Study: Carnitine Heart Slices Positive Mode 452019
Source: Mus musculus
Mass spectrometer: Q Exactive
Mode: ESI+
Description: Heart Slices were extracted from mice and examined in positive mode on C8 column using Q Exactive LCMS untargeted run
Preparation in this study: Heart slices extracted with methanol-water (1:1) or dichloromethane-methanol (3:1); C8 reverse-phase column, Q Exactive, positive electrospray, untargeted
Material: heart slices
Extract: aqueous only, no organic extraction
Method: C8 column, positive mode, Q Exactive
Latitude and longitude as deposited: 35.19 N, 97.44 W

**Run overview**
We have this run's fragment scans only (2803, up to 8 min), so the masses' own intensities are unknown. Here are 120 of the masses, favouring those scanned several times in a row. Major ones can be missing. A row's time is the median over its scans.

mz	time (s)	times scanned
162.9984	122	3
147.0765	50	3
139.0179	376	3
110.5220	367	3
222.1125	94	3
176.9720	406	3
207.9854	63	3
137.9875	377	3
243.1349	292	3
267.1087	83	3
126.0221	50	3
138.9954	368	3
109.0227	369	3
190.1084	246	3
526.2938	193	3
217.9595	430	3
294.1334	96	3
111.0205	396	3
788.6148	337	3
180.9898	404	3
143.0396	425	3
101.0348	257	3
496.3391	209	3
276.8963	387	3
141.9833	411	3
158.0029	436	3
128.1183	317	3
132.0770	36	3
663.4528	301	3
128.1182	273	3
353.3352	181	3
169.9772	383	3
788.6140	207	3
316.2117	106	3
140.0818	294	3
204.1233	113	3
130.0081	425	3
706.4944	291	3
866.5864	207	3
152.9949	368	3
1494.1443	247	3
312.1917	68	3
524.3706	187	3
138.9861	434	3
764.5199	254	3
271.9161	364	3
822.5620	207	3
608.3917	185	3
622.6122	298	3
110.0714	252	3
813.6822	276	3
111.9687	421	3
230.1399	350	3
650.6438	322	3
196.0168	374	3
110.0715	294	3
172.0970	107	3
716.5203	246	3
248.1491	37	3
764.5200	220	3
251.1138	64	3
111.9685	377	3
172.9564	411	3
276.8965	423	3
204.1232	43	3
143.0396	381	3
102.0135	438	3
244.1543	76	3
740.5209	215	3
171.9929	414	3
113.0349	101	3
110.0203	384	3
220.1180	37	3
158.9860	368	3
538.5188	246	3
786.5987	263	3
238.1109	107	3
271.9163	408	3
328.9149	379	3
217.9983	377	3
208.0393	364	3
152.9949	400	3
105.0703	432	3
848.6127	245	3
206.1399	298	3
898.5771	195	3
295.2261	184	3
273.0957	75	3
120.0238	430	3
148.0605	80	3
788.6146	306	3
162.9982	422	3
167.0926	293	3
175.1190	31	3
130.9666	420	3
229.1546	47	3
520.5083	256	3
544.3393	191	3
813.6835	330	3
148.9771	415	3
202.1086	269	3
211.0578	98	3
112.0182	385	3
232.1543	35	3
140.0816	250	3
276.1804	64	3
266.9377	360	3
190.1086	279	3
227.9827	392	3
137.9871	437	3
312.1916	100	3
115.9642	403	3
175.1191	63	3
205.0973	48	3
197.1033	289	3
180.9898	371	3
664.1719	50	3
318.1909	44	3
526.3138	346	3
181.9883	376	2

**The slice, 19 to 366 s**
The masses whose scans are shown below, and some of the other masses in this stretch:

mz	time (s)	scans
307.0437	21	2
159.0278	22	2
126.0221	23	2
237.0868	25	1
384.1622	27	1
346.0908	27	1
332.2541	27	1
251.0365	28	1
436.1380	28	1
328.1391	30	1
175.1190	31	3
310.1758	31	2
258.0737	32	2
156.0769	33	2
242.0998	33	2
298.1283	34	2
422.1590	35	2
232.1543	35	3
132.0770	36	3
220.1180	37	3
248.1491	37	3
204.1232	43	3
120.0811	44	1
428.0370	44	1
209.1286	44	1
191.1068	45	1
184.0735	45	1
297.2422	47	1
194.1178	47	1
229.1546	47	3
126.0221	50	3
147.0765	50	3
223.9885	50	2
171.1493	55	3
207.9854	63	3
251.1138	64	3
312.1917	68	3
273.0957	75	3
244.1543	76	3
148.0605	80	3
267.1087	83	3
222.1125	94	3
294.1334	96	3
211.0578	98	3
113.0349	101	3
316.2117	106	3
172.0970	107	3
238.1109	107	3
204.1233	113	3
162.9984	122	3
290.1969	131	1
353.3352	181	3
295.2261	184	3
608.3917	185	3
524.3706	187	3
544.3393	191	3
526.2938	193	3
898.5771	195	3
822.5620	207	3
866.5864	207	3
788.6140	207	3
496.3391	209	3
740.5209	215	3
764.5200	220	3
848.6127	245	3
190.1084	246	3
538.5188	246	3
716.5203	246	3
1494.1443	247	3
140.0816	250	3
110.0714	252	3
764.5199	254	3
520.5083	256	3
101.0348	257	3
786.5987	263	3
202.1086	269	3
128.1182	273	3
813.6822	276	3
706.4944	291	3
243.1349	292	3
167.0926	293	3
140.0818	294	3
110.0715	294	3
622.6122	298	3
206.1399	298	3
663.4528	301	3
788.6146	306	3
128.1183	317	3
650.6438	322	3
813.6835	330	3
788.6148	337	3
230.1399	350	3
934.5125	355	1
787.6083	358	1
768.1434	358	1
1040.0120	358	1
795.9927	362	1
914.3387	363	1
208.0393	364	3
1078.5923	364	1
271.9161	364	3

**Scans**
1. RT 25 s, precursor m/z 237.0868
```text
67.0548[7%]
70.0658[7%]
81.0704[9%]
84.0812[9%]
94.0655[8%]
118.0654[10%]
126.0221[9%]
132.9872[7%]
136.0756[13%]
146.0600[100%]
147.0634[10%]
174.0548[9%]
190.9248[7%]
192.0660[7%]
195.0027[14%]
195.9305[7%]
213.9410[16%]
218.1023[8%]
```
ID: [M+H]+ of C11H12N2O4; best candidate, uncertain: Formylkynurenine, NC(CC(=O)c1ccccc1NC=O)C(=O)O.
Peak assignments:
- 67.0548 C5H7+
- 70.0658 C4H8N+
- 81.0704 C6H9+
- 84.0812 C5H10N+
- 94.0655 C6H8N+
- 118.0654 C8H8N+
- 136.0756 C8H10NO+
- 146.0600 C9H8NO+
- 174.0548 C10H8NO2+
- 192.0660 C10H10NO3+
Candidates for C11H12N2O4 [M+H]+, with the chance of each:
- Formylkynurenine, NC(CC(=O)c1ccccc1NC=O)C(=O)O 0.53
- none of these 0.47

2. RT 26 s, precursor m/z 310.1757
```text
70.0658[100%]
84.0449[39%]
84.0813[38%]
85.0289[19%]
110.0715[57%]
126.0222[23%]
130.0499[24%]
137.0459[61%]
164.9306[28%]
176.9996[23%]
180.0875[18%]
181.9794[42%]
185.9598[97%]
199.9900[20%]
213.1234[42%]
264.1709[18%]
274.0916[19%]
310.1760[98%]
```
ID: Tentatively Pro-Pro-Pro, O=C(O)C1CCCN1C(=O)C1CCCN1C(=O)C1CCCN1 or a related isomer (C15H23N3O4, [M+H]+).
Peak assignments:
- 70.0658 C4H8N+
- 84.0449 C4H6NO+
- 84.0813 C5H10N+
- 85.0289 C4H5O2+
- 110.0715 C5H8N3+
- 130.0499 C5H8NO3+
- 213.1234 C10H17N2O3+
- 264.1709 C14H22N3O2+
- 310.1760 C15H24N3O4+ precursor

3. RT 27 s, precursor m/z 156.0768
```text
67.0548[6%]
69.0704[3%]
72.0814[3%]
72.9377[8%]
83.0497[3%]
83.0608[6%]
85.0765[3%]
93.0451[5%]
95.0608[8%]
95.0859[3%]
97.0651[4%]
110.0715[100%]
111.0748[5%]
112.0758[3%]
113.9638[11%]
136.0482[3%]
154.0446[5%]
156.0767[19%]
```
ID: [M+H]+ of C6H9N3O2, probably histidine, NC(Cc1c[nH]cn1)C(=O)O. Class: Carboxylic acids and derivatives.
Peak assignments:
- 67.0548 C5H7+
- 83.0608 C4H7N2+ (piece *Cc1c[nH]cn1)
- 93.0451 C5H5N2+
- 95.0608 C5H7N2+
- 110.0715 C5H8N3+ histidine immonium
- 156.0767 C6H10N3O2+ precursor
Candidates for C6H9N3O2 [M+H]+, with the chance of each:
- histidine, NC(Cc1c[nH]cn1)C(=O)O 0.86
- none of these 0.14

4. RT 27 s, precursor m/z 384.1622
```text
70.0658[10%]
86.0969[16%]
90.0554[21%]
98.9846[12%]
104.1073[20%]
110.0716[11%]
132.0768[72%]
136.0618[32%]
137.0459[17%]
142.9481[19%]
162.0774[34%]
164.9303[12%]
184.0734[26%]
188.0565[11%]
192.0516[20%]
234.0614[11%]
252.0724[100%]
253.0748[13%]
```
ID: Fragments with one fitting formula: 110.0716 C5H8N3+, 104.1073 C5H14NO+, 90.0554 C3H8NO2+, 86.0969 C5H12N+, 70.0658 C4H8N+.

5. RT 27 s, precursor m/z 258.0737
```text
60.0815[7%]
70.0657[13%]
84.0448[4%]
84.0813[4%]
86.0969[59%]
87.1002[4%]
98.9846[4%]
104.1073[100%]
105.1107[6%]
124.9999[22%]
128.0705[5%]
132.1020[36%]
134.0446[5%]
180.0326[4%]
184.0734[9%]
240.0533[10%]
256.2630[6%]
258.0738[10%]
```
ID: [M+K]+ of C9H17NO5; best candidate, uncertain: pantothenic acid, CC(C)(CO)C(O)C(=O)NCCC(=O)O. Another ion of the same compound would help confirm this.
Peak assignments:
- 60.0815 C3H10N+
- 70.0657 C4H8N+
- 86.0969 C5H12N+
- 98.9846 C2H4KO2+
- 104.1073 C5H14NO+
- 124.9999 C4H6KO2+
- 128.0705 C6H10NO2+
- 132.1020 C6H14NO2+
- 134.0446 C4H8NO4+
- 258.0738 C9H17KNO5+ precursor

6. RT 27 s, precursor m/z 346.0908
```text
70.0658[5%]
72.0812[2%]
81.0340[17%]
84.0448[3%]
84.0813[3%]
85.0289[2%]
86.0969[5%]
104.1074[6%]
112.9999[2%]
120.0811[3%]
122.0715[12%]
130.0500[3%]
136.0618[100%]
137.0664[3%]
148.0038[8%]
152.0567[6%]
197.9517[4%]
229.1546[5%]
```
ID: Tentative composition C11H17N5O6P+.
Peak assignments:
- 70.0658 C4H8N+
- 81.0340 C5H5O+
- 86.0969 C5H12N+
- 104.1074 C5H14NO+
- 122.0715 C6H8N3+
Candidates for C11H16N5O6P [M+H]+, with the chance of each:
- COP(=O)(O)OCC1OC(n2cnc3c(N)ncnc32)CC1O 0.15
- none of these 0.85

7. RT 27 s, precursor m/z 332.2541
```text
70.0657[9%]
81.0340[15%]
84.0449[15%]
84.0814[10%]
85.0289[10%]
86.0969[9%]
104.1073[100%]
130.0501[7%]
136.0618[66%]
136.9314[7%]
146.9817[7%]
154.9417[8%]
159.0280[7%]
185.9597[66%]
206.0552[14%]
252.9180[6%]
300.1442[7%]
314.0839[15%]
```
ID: Fragments with one fitting formula: 130.0501 C5H8NO3+, 104.1073 C5H14NO+, 86.0969 C5H12N+, 85.0289 C4H5O2+, 84.0814 C5H10N+, 84.0449 C4H6NO+, 81.0340 C5H5O+, 70.0657 C4H8N+.

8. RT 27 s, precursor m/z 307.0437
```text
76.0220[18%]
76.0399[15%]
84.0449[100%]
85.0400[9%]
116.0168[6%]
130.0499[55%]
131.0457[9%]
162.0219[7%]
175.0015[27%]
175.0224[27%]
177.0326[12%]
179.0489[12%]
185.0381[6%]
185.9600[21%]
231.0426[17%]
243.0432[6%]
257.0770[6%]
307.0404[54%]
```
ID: Tentative formulas, best first: C8H12N4O7P+ 0.25. Losses from the precursor: C5H8O4 to 175.0015. Fragments with one fitting formula: 130.0499 C5H8NO3+, 85.0400 C3H5N2O+, 84.0449 C4H6NO+, 76.0399 C2H6NO2+.

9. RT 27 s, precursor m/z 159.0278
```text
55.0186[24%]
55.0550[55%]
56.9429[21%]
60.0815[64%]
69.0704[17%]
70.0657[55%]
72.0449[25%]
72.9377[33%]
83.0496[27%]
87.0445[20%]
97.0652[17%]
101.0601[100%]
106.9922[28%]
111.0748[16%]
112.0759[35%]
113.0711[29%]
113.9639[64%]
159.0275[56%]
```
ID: Fragments with one fitting formula: 87.0445 C4H7O2+, 83.0496 C5H7O+, 55.0550 C4H7+, 55.0186 C3H3O+.

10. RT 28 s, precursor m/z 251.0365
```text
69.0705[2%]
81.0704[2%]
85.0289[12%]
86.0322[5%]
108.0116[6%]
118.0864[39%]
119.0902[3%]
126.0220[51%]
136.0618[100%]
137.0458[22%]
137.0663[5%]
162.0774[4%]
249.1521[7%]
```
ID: [2M+H]+ of C2H7NO3S, probably Taurine, NCCS(=O)(=O)O. Another ion of the same compound would help confirm this.
Peak assignments:
- 85.0289 C4H5O2+
- 108.0116 C2H6NO2S+
- 126.0220 C2H8NO3S+
- 136.0618 C4H10NO4+
- 137.0458 C4H9O5+

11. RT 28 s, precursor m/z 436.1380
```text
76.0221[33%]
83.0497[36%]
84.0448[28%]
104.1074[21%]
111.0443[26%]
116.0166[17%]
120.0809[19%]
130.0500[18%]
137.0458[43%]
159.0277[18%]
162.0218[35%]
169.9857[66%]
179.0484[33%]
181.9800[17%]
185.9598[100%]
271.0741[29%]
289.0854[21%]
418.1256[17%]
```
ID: Tentative composition C16H26N3O9S+.
Peak assignments:
- 76.0221 C2H6NS+
- 83.0497 C5H7O+
- 84.0448 C4H6NO+
- 104.1074 C5H14NO+
- 111.0443 C6H7O2+
- 116.0166 C4H6NOS+
- 120.0809 C8H10N+
- 130.0500 C5H8NO3+
- 137.0458 C4H9O5+
- 271.0741 C11H15N2O4S+
- 289.0854 C11H17N2O5S+

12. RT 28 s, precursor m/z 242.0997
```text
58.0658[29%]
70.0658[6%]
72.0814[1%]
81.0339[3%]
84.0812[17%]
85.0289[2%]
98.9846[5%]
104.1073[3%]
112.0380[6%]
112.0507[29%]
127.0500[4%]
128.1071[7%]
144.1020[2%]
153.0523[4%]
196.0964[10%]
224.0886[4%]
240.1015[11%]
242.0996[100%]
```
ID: Comes out with scan 5, and the two masses fit one molecule, C9H17NO5, as [M+K]+ there and [M+Na]+ here. [M+Na]+ of C9H17NO5; best candidate, uncertain: pantothenic acid, CC(C)(CO)C(O)C(=O)NCCC(=O)O.
Peak assignments:
- 58.0658 C3H8N+
- 70.0658 C4H8N+
- 72.0814 C4H10N+
- 81.0339 C5H5O+
- 84.0812 C5H10N+
- 85.0289 C4H5O2+
- 104.1073 C5H14NO+
- 112.0380 C3H7NNaO2+
- 128.1071 C7H14NO+
- 144.1020 C7H14NO2+
- 153.0523 C6H10NaO3+
- 242.0996 C9H17NNaO5+ precursor
Candidates for C9H17NO5 [M+Na]+, with the chance of each:
- pantothenic acid, CC(C)(CO)C(O)C(=O)NCCC(=O)O 0.62
- none of these 0.38

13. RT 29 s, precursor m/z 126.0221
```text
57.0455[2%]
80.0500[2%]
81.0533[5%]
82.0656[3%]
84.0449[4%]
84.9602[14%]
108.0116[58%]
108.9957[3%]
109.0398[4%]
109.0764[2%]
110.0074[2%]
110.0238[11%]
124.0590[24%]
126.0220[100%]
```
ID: Comes out with scan 10, and together they fit one molecule, C2H7NO3S, as [2M+H]+ there and [M+H]+ here. Best structure, with high confidence: Taurine, NCCS(=O)(=O)O (C2H7NO3S, [M+H]+). Class: Organic sulfonic acids and derivatives.
Peak assignments:
- 108.0116 C2H6NO2S+
- 108.9957 C2H5O3S+
- 126.0220 C2H8NO3S+ precursor
Candidates for C2H7NO3S [M+H]+, with the chance of each:
- Taurine, NCCS(=O)(=O)O 0.93
- none of these 0.07

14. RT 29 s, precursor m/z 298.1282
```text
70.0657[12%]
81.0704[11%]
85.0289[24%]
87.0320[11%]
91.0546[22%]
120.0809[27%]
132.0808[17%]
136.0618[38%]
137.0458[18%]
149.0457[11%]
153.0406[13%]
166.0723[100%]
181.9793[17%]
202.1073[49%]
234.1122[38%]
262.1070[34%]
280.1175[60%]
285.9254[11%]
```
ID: C14H20NO6+; most likely C14H19NO6 as [M+H]+. No structure assigned. A better scan would help confirm this.
Peak assignments:
- 70.0657 C4H8N+
- 81.0704 C6H9+
- 85.0289 C4H5O2+
- 91.0546 C7H7+
- 120.0809 C8H10N+
- 132.0808 C9H10N+
- 136.0618 C4H10NO4+
- 137.0458 C4H9O5+
- 149.0457 C5H9O5+
- 153.0406 C4H9O6+
- 166.0723 C5H12NO5+
- 202.1073 C9H16NO4+
- 234.1122 C13H16NO3+
- 262.1070 C14H16NO4+
- 280.1175 C14H18NO5+
Candidates for C14H19NO6 [M+H]+, with the chance of each:
- O=C(O)C(Cc1ccccc1)NCC(=O)C(O)C(O)CO 0.16
- O=C(O)C(Cc1ccccc1)NCC1(O)OCC(O)C1O 0.12
- none of these 0.72

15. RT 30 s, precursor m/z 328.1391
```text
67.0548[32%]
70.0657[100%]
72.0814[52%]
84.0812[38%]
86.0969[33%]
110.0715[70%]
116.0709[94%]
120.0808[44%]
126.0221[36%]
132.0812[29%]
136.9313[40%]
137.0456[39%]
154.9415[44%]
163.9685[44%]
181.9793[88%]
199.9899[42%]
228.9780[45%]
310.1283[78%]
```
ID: Tentative composition C15H22NO7+.
Peak assignments:
- 67.0548 C5H7+
- 70.0657 C4H8N+
- 72.0814 C4H10N+
- 84.0812 C5H10N+
- 86.0969 C5H12N+
- 116.0709 C5H10NO2+
- 120.0808 C8H10N+
- 132.0812 C9H10N+
- 137.0456 C4H9O5+
- 310.1283 C15H20NO6+

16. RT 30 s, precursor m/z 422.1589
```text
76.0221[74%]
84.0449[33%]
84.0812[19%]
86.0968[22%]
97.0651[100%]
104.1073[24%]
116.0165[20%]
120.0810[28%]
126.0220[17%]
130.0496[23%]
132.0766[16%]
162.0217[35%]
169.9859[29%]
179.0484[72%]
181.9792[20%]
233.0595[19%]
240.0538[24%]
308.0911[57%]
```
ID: C16H28N3O8S+; most likely C16H27N3O8S as [M+H]+. No structure assigned. Class: Carboxylic acids and derivatives.
Peak assignments:
- 76.0221 C2H6NS+
- 84.0449 C4H6NO+
- 84.0812 C5H10N+
- 86.0968 C5H12N+
- 97.0651 C6H9O+
- 104.1073 C5H14NO+
- 116.0165 C4H6NOS+
- 120.0810 C8H10N+
- 126.0220 C2H8NO3S+
- 130.0496 C5H8NO3+
- 132.0766 C4H10N3O2+
- 233.0595 C8H13N2O4S+
- 240.0538 C7H14NO6S+
- 308.0911 C10H18N3O6S+
Candidates for C16H27N3O8S [M+H]+, with the chance of each:
- CCC(O)C(CC=O)SCC(NC(=O)CCC(N)C(=O)O)C(=O)NCC(=O)O (in silico) 0.13
- none of these 0.87

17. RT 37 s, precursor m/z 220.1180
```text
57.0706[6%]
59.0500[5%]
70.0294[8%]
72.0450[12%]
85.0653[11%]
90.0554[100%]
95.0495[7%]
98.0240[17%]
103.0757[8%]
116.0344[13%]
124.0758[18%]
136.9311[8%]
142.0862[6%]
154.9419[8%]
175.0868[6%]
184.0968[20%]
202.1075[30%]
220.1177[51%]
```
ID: Comes out with scan 5, and the two masses fit one molecule, C9H17NO5, as [M+K]+ there and [M+H]+ here. Neutral formula C9H17NO5 ([M+H]+); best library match pantothenic acid, SMILES CC(C)(CO)C(O)C(=O)NCCC(=O)O. Belongs to Organic oxygen compounds / Organooxygen compounds.
Peak assignments:
- 57.0706 C4H9+
- 59.0500 C3H7O+
- 70.0294 C3H4NO+
- 72.0450 C3H6NO+
- 85.0653 C5H9O+
- 90.0554 C3H8NO2+
- 95.0495 C6H7O+
- 98.0240 C4H4NO2+
- 103.0757 C5H11O2+ (piece *C(O)C(C)(C)CO)
- 116.0344 C4H6NO3+ (piece *C(=O)NCCC(=O)O)
- 124.0758 C7H10NO+
- 142.0862 C7H12NO2+
- 184.0968 C9H14NO3+
- 202.1075 C9H16NO4+
- 220.1177 C9H18NO5+ precursor

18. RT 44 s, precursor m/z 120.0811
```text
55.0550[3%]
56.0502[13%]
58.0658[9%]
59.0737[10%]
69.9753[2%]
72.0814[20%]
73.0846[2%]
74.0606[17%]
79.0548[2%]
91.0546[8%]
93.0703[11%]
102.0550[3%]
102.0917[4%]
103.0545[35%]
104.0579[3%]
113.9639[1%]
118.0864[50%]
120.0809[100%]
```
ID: Ion formula C8H10N+; adduct and structure open. May be an in-source fragment.

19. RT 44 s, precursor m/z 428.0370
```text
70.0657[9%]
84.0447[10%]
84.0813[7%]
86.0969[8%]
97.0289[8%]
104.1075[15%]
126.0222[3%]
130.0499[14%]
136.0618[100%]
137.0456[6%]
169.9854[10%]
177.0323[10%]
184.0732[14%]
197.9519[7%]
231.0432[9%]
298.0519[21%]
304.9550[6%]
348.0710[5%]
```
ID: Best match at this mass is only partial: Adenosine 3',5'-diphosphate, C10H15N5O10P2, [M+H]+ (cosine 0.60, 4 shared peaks). Fragments with one fitting formula: 130.0499 C5H8NO3+, 104.1075 C5H14NO+, 97.0289 C5H5O2+, 86.0969 C5H12N+, 84.0813 C5H10N+, 84.0447 C4H6NO+, 70.0657 C4H8N+.

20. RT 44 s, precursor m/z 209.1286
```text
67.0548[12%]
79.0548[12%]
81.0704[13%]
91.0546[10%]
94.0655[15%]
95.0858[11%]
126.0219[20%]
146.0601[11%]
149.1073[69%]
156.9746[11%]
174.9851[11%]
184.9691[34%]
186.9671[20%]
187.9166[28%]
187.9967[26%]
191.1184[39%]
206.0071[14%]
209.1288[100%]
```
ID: Tentative composition C11H17N2O2+. A better scan would help confirm this.
Peak assignments:
- 67.0548 C5H7+
- 79.0548 C6H7+
- 81.0704 C6H9+
- 91.0546 C7H7+
- 94.0655 C6H8N+
- 95.0858 C7H11+
- 146.0601 C9H8NO+
- 149.1073 C9H13N2+
- 191.1184 C11H15N2O+
- 209.1288 C11H17N2O2+ precursor

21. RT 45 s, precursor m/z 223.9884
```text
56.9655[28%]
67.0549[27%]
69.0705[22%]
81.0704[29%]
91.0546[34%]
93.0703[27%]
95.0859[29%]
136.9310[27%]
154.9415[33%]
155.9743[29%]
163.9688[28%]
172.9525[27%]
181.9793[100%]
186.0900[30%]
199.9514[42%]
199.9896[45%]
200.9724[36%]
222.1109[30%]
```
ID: Likely inorganic or metal-containing ion. A better scan would help confirm this.

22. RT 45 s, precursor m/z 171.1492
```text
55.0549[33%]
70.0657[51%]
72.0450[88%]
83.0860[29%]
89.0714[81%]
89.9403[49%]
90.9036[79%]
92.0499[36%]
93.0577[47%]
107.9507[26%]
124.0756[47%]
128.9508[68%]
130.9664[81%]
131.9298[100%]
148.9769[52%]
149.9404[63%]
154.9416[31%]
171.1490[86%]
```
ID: Tentative composition C9H19N2O+. A better scan would help confirm this.

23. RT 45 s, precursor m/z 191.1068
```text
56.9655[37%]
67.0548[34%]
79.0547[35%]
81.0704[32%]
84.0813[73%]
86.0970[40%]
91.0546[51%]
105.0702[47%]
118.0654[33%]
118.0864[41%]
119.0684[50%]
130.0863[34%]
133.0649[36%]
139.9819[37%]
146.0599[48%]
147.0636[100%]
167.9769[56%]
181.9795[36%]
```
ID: Fragments with one fitting formula: 118.0654 C8H8N+, 105.0702 C8H9+, 91.0546 C7H7+, 86.0970 C5H12N+, 84.0813 C5H10N+, 81.0704 C6H9+, 79.0547 C6H7+, 67.0548 C5H7+.

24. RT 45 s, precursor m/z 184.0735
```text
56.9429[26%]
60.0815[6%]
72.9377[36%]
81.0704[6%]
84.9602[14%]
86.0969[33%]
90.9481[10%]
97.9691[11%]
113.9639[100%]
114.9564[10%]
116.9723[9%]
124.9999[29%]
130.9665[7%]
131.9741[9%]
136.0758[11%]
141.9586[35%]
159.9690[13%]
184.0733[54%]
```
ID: Tentative composition C5H15NO4P+. A better scan would help confirm this. Much of the strong signal is not assigned to this ion.

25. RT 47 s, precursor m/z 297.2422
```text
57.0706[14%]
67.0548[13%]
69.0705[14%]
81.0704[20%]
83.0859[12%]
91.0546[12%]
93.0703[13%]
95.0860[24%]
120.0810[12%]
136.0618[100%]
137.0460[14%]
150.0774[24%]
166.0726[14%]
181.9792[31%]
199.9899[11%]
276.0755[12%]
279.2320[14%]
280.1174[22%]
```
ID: Losses from the precursor: H2O to 279.2320. Fragments with one fitting formula: 95.0860 C7H11+, 93.0703 C7H9+, 91.0546 C7H7+, 83.0859 C6H11+, 81.0704 C6H9+, 69.0705 C5H9+, 67.0548 C5H7+, 57.0706 C4H9+.

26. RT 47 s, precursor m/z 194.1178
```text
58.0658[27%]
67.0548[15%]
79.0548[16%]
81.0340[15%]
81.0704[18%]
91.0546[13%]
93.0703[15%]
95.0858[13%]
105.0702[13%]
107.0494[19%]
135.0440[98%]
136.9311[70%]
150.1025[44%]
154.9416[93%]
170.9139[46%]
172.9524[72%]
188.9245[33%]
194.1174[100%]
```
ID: C11H16NO2+; most likely C11H15NO2 as [M+H]+. No structure assigned.

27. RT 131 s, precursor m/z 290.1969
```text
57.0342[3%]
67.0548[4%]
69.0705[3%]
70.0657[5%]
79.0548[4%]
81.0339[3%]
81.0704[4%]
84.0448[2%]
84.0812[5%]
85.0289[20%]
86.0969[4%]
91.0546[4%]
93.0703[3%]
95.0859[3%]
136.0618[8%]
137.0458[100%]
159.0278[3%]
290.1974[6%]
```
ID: Tentative composition C14H28NO5+. Another ion of the same compound would help confirm this.
Peak assignments:
- 70.0657 C4H8N+
- 79.0548 C6H7+
- 81.0704 C6H9+
- 84.0812 C5H10N+
- 85.0289 C4H5O2+
- 86.0969 C5H12N+
- 136.0618 C4H10NO4+
- 137.0458 C4H9O5+
- 290.1974 C14H28NO5+ precursor

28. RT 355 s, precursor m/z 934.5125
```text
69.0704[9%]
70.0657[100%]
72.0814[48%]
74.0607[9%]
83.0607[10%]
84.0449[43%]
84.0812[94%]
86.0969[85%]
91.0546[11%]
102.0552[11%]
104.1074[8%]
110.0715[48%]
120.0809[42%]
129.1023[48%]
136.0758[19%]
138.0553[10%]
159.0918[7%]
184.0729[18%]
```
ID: Fragments with one fitting formula: 159.0918 C10H11N2+, 138.0553 C7H8NO2+, 120.0809 C8H10N+, 110.0715 C5H8N3+, 104.1074 C5H14NO+, 102.0552 C4H8NO2+, 91.0546 C7H7+, 86.0969 C5H12N+, 84.0812 C5H10N+, 84.0449 C4H6NO+, 83.0607 C4H7N2+, 74.0607 C3H8NO+, 72.0814 C4H10N+, 70.0657 C4H8N+, 69.0704 C5H9+.

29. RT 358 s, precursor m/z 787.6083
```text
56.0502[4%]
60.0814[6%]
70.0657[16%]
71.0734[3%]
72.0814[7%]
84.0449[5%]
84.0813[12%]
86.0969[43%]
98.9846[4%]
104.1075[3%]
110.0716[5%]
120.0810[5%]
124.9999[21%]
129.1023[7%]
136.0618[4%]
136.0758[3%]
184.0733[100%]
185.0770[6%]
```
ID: Fragments with one fitting formula: 120.0810 C8H10N+, 110.0716 C5H8N3+, 86.0969 C5H12N+, 84.0813 C5H10N+, 72.0814 C4H10N+, 70.0657 C4H8N+, 60.0814 C3H10N+.

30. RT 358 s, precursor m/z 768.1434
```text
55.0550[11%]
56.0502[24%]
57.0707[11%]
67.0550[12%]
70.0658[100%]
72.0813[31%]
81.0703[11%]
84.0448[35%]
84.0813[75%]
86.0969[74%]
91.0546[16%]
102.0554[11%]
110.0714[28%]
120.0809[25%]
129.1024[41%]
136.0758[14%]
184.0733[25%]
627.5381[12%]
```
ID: Fragments with one fitting formula: 120.0809 C8H10N+, 110.0714 C5H8N3+, 102.0554 C4H8NO2+, 91.0546 C7H7+, 86.0969 C5H12N+, 84.0813 C5H10N+, 84.0448 C4H6NO+, 81.0703 C6H9+, 72.0813 C4H10N+, 70.0658 C4H8N+, 67.0550 C5H7+, 57.0707 C4H9+, 56.0502 C3H6N+, 55.0550 C4H7+.

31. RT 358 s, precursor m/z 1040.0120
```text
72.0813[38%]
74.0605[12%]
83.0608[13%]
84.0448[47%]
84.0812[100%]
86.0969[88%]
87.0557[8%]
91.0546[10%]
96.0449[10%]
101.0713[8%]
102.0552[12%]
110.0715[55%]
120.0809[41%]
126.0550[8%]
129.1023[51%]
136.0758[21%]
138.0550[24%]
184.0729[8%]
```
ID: Fragments with one fitting formula: 120.0809 C8H10N+, 110.0715 C5H8N3+, 102.0552 C4H8NO2+, 101.0713 C4H9N2O+, 96.0449 C5H6NO+, 91.0546 C7H7+, 87.0557 C3H7N2O+, 86.0969 C5H12N+, 84.0812 C5H10N+, 84.0448 C4H6NO+, 83.0608 C4H7N2+, 74.0605 C3H8NO+, 72.0813 C4H10N+.

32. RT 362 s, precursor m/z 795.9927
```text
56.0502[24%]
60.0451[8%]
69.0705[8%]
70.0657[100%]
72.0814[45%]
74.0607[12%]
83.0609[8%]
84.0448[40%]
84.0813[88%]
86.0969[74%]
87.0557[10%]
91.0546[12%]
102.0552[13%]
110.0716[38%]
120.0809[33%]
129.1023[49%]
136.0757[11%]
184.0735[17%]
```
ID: Fragments with one fitting formula: 120.0809 C8H10N+, 110.0716 C5H8N3+, 102.0552 C4H8NO2+, 91.0546 C7H7+, 87.0557 C3H7N2O+, 86.0969 C5H12N+, 84.0813 C5H10N+, 84.0448 C4H6NO+, 83.0609 C4H7N2+, 74.0607 C3H8NO+, 72.0814 C4H10N+, 70.0657 C4H8N+, 69.0705 C5H9+, 60.0451 C2H6NO+, 56.0502 C3H6N+.

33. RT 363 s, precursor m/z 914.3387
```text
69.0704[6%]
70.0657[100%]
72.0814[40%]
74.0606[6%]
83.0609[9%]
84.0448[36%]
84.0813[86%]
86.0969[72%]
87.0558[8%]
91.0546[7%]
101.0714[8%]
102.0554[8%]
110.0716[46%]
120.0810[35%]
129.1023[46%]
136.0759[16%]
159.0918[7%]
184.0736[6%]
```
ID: Fragments with one fitting formula: 159.0918 C10H11N2+, 120.0810 C8H10N+, 110.0716 C5H8N3+, 102.0554 C4H8NO2+, 101.0714 C4H9N2O+, 91.0546 C7H7+, 87.0558 C3H7N2O+, 86.0969 C5H12N+, 84.0813 C5H10N+, 84.0448 C4H6NO+, 83.0609 C4H7N2+, 74.0606 C3H8NO+, 72.0814 C4H10N+, 70.0657 C4H8N+, 69.0704 C5H9+.

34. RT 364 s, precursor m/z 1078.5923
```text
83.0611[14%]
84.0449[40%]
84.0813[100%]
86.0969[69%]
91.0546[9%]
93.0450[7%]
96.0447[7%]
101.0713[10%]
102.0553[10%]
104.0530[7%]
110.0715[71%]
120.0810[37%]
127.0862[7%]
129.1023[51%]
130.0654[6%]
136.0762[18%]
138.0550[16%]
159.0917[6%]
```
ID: Fragments with one fitting formula: 159.0917 C10H11N2+, 136.0762 C8H10NO+, 130.0654 C9H8N+, 120.0810 C8H10N+, 110.0715 C5H8N3+, 102.0553 C4H8NO2+, 101.0713 C4H9N2O+, 96.0447 C5H6NO+, 93.0450 C5H5N2+, 91.0546 C7H7+, 86.0969 C5H12N+, 84.0813 C5H10N+, 84.0449 C4H6NO+, 83.0611 C4H7N2+.

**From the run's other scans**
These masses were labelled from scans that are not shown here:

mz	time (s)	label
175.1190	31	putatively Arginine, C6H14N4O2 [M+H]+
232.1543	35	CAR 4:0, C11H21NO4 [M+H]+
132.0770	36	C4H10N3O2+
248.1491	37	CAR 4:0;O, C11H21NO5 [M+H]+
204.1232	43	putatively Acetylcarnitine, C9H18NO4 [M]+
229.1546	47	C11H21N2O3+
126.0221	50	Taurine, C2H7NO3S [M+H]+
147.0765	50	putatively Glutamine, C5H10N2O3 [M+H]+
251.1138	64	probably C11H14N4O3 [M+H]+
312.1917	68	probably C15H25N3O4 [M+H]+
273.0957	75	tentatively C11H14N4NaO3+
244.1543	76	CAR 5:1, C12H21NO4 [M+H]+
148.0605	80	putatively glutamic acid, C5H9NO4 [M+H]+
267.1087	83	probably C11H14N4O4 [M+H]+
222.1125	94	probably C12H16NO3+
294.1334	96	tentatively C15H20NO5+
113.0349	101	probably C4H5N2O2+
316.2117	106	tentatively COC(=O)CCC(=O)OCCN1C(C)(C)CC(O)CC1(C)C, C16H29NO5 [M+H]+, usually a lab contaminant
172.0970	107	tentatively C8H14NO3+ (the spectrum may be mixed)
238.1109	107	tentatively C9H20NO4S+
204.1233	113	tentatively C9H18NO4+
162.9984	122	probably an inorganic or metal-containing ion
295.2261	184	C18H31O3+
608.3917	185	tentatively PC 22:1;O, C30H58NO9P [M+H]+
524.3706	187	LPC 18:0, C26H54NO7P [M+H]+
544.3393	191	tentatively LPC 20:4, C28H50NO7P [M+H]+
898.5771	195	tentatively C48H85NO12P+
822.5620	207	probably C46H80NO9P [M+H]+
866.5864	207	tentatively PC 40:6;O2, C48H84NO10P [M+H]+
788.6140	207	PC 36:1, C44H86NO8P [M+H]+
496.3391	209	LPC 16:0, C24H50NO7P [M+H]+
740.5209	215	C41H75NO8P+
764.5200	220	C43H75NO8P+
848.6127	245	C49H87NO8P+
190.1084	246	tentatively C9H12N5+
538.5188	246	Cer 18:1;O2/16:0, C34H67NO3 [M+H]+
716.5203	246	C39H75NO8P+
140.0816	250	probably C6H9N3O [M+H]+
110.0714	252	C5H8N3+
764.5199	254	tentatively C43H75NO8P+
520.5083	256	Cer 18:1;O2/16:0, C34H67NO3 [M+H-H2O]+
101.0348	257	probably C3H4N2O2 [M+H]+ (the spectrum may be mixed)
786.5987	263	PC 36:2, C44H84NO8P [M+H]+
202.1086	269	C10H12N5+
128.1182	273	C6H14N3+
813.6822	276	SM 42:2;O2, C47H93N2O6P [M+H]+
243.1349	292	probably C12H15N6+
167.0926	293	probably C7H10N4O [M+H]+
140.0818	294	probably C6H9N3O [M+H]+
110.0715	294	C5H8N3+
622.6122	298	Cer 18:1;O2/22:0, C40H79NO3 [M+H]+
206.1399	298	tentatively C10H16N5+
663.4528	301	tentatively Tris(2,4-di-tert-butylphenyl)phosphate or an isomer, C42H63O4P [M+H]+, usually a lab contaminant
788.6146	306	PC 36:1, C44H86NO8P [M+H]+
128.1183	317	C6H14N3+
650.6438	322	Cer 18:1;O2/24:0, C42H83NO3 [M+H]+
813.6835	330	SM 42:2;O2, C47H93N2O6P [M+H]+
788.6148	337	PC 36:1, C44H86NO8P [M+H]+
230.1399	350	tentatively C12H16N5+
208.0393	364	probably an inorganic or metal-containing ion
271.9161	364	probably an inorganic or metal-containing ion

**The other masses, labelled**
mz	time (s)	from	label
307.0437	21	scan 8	unlabelled
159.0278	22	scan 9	unlabelled
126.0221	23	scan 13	Taurine, C2H7NO3S [M+H]+
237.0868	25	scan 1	tentatively Formylkynurenine, C11H12N2O4 [M+H]+
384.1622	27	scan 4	unlabelled
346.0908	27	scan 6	tentatively C11H17N5O6P+
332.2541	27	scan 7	unlabelled
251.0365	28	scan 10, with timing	probably [2M+H]+ of the molecule that gives 126.0221 (Taurine)
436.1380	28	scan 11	tentatively C16H26N3O9S+
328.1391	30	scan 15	tentatively C15H22NO7+
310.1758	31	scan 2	tentatively Pro-Pro-Pro or an isomer, C15H23N3O4 [M+H]+
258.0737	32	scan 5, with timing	probably [M+K]+ of the molecule that gives 220.1180 (putatively pantothenic acid)
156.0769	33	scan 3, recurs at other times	likely histidine, C6H9N3O2 [M+H]+ (perhaps background, or a peak's tail)
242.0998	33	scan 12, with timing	probably [M+Na]+ of the molecule that gives 220.1180 (putatively pantothenic acid)
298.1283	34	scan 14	probably C14H19NO6 [M+H]+
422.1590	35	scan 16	probably C16H27N3O8S [M+H]+
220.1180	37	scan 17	putatively pantothenic acid, C9H17NO5 [M+H]+
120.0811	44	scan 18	probably C8H10N+
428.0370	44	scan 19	unlabelled
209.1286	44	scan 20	tentatively C11H17N2O2+
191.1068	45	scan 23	unlabelled
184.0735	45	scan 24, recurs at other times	tentatively C5H15NO4P+ (the spectrum may be mixed) (perhaps background, or a peak's tail)
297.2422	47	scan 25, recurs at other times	unlabelled (perhaps background, or a peak's tail)
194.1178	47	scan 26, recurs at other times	probably C11H15NO2 [M+H]+ (perhaps background, or a peak's tail)
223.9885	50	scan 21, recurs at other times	probably an inorganic or metal-containing ion (perhaps background, or a peak's tail)
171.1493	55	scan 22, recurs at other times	tentatively C9H19N2O+ (perhaps background, or a peak's tail)
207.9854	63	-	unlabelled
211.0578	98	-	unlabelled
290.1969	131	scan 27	tentatively C14H28NO5+
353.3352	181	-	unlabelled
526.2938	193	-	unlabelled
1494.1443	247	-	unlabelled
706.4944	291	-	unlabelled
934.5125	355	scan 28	unlabelled
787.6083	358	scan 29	unlabelled
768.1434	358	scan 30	unlabelled
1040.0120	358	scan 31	unlabelled
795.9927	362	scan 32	unlabelled
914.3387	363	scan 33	unlabelled
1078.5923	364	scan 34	unlabelled

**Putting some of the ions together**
- At 23 s, 2 masses probably come from one molecule, Taurine (C2H7NO3S): 126.0221 [M+H]+ and 251.0365 [2M+H]+.
- At 37 s, 3 masses probably come from one molecule, putatively pantothenic acid (C9H17NO5): 220.1180 [M+H]+, 242.0998 [M+Na]+ and 258.0737 [M+K]+.